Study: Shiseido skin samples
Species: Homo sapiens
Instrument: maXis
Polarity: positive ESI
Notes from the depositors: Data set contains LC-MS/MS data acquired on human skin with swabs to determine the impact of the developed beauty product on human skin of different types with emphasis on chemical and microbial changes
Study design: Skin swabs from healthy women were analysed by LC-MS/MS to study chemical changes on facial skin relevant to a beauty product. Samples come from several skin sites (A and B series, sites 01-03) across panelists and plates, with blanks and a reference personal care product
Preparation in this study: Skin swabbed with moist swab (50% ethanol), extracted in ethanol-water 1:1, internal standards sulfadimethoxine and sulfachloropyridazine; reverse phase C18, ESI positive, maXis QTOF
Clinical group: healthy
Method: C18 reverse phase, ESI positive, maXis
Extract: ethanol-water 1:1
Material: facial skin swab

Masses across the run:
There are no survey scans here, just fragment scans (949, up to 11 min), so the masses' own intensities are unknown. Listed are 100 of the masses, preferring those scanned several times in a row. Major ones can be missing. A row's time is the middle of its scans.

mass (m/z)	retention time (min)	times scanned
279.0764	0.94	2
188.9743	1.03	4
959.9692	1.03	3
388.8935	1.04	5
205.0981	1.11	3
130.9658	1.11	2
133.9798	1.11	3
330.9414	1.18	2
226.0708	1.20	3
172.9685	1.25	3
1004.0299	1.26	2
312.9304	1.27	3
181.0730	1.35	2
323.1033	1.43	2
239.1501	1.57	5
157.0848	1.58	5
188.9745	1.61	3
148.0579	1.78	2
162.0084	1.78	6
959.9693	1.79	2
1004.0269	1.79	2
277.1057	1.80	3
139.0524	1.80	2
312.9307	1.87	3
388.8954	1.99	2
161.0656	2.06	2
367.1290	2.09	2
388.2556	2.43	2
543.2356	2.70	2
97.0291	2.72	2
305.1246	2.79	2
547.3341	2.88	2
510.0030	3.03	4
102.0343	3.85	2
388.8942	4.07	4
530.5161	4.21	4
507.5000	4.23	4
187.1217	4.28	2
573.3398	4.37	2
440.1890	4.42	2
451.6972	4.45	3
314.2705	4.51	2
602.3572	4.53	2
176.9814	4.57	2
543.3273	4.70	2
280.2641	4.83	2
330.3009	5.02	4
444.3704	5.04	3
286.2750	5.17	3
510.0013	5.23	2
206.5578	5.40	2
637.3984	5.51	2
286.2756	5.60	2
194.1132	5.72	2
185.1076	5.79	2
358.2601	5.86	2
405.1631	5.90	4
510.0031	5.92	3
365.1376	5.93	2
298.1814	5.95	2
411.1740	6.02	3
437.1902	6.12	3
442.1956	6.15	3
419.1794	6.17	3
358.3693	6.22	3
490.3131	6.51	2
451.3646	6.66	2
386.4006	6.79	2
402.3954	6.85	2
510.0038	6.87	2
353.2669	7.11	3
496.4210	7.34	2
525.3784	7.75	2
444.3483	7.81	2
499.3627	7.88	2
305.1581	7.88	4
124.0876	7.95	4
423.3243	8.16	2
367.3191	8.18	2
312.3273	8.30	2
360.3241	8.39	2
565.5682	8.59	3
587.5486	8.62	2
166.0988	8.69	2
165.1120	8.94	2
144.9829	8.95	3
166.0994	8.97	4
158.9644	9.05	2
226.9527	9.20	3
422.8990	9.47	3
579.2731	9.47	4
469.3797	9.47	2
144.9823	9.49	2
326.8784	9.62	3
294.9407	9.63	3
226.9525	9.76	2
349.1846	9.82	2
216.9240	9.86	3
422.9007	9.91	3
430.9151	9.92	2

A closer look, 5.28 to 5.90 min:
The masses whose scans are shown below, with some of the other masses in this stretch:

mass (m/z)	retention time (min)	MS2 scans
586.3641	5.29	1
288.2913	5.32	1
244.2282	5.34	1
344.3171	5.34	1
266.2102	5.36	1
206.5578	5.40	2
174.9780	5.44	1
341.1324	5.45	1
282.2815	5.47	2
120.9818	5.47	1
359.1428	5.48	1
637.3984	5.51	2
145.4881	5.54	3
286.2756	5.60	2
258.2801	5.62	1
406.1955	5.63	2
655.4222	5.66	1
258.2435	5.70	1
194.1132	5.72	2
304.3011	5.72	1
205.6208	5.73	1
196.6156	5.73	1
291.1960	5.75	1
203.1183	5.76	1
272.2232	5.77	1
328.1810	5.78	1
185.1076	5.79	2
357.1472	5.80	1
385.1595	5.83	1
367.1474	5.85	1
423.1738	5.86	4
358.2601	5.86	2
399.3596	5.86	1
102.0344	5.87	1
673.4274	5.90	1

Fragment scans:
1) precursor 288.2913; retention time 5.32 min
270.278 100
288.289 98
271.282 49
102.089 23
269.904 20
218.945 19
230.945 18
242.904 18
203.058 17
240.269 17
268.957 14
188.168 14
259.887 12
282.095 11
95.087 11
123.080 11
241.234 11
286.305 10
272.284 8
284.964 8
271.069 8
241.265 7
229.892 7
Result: Best ion formula, uncertain: C17H38NO2+. Some main peaks are unassigned, so the spectrum may be mixed.

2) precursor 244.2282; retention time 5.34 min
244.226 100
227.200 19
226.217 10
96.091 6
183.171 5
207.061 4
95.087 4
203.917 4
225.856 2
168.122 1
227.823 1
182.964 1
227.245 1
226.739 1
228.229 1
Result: Losses from the precursor: NH3 to 227.200, H2O to 226.217. Composition C14H30NO2+; not identified further. A better scan would help confirm this. Estimated probability 0.93.
Possible structures for C14H29NO2 [M+H]+ (probability): N-lauroylethanolamine, CCCCCCCCCCCC(=O)NCCO 0.14; none of these 0.86

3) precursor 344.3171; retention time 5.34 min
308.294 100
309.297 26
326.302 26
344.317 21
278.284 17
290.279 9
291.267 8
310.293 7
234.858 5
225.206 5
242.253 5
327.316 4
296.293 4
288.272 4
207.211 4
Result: C20H42NO3+; most likely C20H41NO3 as [M+H]+. No structure assigned. Estimated probability 0.93.

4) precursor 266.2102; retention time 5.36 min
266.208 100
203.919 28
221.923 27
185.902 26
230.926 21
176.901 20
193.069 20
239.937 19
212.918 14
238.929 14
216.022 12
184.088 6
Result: Best ion formula, uncertain: C14H29NNaO2+. This ion alone may not settle the call. Some main peaks are unassigned, so the spectrum may be mixed.

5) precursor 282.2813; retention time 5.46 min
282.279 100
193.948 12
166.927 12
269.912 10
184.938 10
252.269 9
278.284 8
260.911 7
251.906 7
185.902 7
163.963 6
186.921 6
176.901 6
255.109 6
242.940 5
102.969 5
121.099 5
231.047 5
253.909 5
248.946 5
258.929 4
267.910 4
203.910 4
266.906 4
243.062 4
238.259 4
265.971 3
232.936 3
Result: Losses from the precursor: CH2O to 252.269. Best ion formula, uncertain: C18H36NO+. A better scan would help confirm this.

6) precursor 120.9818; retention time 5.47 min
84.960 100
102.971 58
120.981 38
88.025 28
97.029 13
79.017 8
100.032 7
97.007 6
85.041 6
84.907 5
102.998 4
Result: Reads as inorganic or metal-containing ion. A better scan would help confirm this. Estimated probability 0.73.

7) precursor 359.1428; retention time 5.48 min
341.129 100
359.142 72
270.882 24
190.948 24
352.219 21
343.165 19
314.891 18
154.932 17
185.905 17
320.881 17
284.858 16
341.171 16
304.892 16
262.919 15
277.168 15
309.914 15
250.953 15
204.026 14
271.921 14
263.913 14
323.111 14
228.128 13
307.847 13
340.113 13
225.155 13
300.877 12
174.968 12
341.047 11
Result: Tentative formulas, best first: C19H23N2O3S+, score 0.11. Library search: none.

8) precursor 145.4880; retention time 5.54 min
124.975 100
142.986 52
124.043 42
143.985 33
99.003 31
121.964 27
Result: Reads as inorganic or metal-containing ion. A better scan would help confirm this. Estimated probability 0.74.

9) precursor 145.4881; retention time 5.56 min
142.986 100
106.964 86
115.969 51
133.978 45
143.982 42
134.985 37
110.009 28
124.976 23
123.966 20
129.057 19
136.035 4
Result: Reads as inorganic or metal-containing ion. Estimated probability 0.80.

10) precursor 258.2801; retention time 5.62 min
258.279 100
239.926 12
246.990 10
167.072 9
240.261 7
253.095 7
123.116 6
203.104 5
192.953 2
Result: Best ion formula, uncertain: C16H36NO+. A better scan would help confirm this.

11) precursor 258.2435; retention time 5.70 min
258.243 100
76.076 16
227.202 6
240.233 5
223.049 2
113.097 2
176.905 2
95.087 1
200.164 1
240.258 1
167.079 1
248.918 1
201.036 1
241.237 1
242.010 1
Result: Losses from the precursor: H2O to 240.233, CH5N to 227.202. C15H32NO2+; most likely C15H31NO2 as [M+H]+. No structure assigned. Estimated probability 0.72.
Possible structures for C15H31NO2 [M+H]+ (probability): Lauric isopropanolamide, CCCCCCCCCCCC(=O)NCC(C)O 0.18; none of these 0.82

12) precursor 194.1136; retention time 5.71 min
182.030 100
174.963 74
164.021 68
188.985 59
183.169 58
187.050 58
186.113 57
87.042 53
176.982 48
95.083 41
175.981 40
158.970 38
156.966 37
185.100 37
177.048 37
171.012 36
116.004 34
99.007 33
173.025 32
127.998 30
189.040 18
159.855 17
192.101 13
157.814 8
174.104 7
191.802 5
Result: Reads as inorganic or metal-containing ion. A better scan would help confirm this. Estimated probability 0.77.

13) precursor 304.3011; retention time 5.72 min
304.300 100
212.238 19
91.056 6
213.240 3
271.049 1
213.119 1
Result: Fragments: 212.238 C14H30N+, 91.056 C7H7+. [M]+ of C21H38N: Benzododecinium, CCCCCCCCCCCC[N+](C)(C)Cc1ccccc1, or an isomer much like it. Estimated probability 0.96. Likely class: Benzene and substituted derivatives.

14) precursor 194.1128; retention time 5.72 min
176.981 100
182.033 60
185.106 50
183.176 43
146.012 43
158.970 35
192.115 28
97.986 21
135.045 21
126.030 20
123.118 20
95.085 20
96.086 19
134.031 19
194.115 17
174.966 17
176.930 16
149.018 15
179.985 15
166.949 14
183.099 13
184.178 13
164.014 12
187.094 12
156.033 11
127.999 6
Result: Reads as inorganic or metal-containing ion. A better scan would help confirm this. Estimated probability 0.78.

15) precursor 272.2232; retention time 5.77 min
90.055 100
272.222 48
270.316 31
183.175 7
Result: Assigned ions: 183.175 C12H23O+, 90.055 C3H8NO2+. [M+H]+ of C15H29NO3; a weak lead is N-Dodecanoyl-N-methylglycine, CCCCCCCCCCCC(=O)N(C)CC(=O)O or something close to it. Estimated probability 0.66. Likely class: Carboxylic acids and derivatives.

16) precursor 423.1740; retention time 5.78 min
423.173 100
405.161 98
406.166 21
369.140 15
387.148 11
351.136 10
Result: Losses from the precursor: H2O to 405.161, 3 H2O to 369.140. No confident formula. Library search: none.

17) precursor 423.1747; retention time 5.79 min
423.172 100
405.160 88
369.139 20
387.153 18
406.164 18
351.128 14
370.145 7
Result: Losses from the precursor: 2 H2O to 387.153. Tentative formulas, best first: C27H23N2O3+, score 0.08. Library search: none.

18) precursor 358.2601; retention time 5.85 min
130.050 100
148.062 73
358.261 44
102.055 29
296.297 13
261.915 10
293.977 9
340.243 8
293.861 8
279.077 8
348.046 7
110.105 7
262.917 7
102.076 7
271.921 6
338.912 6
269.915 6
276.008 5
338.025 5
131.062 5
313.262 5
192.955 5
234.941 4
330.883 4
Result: Assigned product ions: 148.062 C5H10NO4+, 130.050 C5H8NO3+, 102.055 C4H8NO2+. [M+H]+ of C19H35NO5; a weak lead is 2-(tetradecanoylamino)pentanedioic acid, CCCCCCCCCCCCCC(=O)NC(CCC(=O)O)C(=O)O or something close to it. Estimated probability 0.58. Likely class: Carboxylic acids and derivatives.
Possible structures for C19H35NO5 [M+H]+ (probability): 2-(tetradecanoylamino)pentanedioic acid, CCCCCCCCCCCCCC(=O)NC(CCC(=O)O)C(=O)O 0.43; none of these 0.57

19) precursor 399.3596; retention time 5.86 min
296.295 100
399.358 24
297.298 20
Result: Likely pendecamaine, CCCCCCCCCCCCCCCC(=O)NCCC[N+](C)(C)CC(=O)[O-] or a close isomer (C23H46N2O3, [M+H]+). Estimated probability 0.80. Likely class: Carboxylic acids and derivatives.

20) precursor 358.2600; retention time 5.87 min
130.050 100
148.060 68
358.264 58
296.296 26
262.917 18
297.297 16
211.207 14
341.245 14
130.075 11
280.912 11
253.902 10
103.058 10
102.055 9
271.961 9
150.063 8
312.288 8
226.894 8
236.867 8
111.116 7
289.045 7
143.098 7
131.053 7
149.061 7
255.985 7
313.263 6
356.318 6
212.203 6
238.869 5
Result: No confident formula. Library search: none.

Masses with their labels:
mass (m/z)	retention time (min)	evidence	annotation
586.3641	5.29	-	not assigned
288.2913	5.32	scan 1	tentatively C17H38NO2+ (the spectrum may be mixed)
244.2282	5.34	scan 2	probably C14H30NO2+
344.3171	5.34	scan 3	probably C20H41NO3 [M+H]+
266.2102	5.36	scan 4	tentatively C14H29NNaO2+ (the spectrum may be mixed)
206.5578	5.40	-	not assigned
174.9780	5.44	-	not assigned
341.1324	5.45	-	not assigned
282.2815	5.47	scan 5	tentatively C18H36NO+
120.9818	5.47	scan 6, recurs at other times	probably an inorganic or metal-containing ion (perhaps background, or a peak's tail)
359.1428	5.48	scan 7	not assigned
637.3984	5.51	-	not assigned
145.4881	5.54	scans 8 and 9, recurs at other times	probably an inorganic or metal-containing ion (perhaps background, or a peak's tail)
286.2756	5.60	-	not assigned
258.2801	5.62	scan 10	tentatively C16H36NO+
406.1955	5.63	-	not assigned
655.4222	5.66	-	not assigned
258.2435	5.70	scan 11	probably C15H31NO2 [M+H]+
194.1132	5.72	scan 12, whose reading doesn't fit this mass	not assigned
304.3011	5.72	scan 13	Benzododecinium or an isomer, C21H38N [M]+, usually a lab contaminant
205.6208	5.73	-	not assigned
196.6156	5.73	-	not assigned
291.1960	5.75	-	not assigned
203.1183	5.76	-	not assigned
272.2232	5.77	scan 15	tentatively N-Dodecanoyl-N-methylglycine or an isomer, C15H29NO3 [M+H]+, usually a lab contaminant
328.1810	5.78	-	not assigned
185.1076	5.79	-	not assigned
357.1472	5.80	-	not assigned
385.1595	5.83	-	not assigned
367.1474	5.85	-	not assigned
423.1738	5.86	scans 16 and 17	not assigned
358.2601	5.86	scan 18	tentatively 2-(tetradecanoylamino)pentanedioic acid or an isomer, C19H35NO5 [M+H]+
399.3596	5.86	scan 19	likely pendecamaine or an isomer, C23H46N2O3 [M+H]+, usually a lab contaminant
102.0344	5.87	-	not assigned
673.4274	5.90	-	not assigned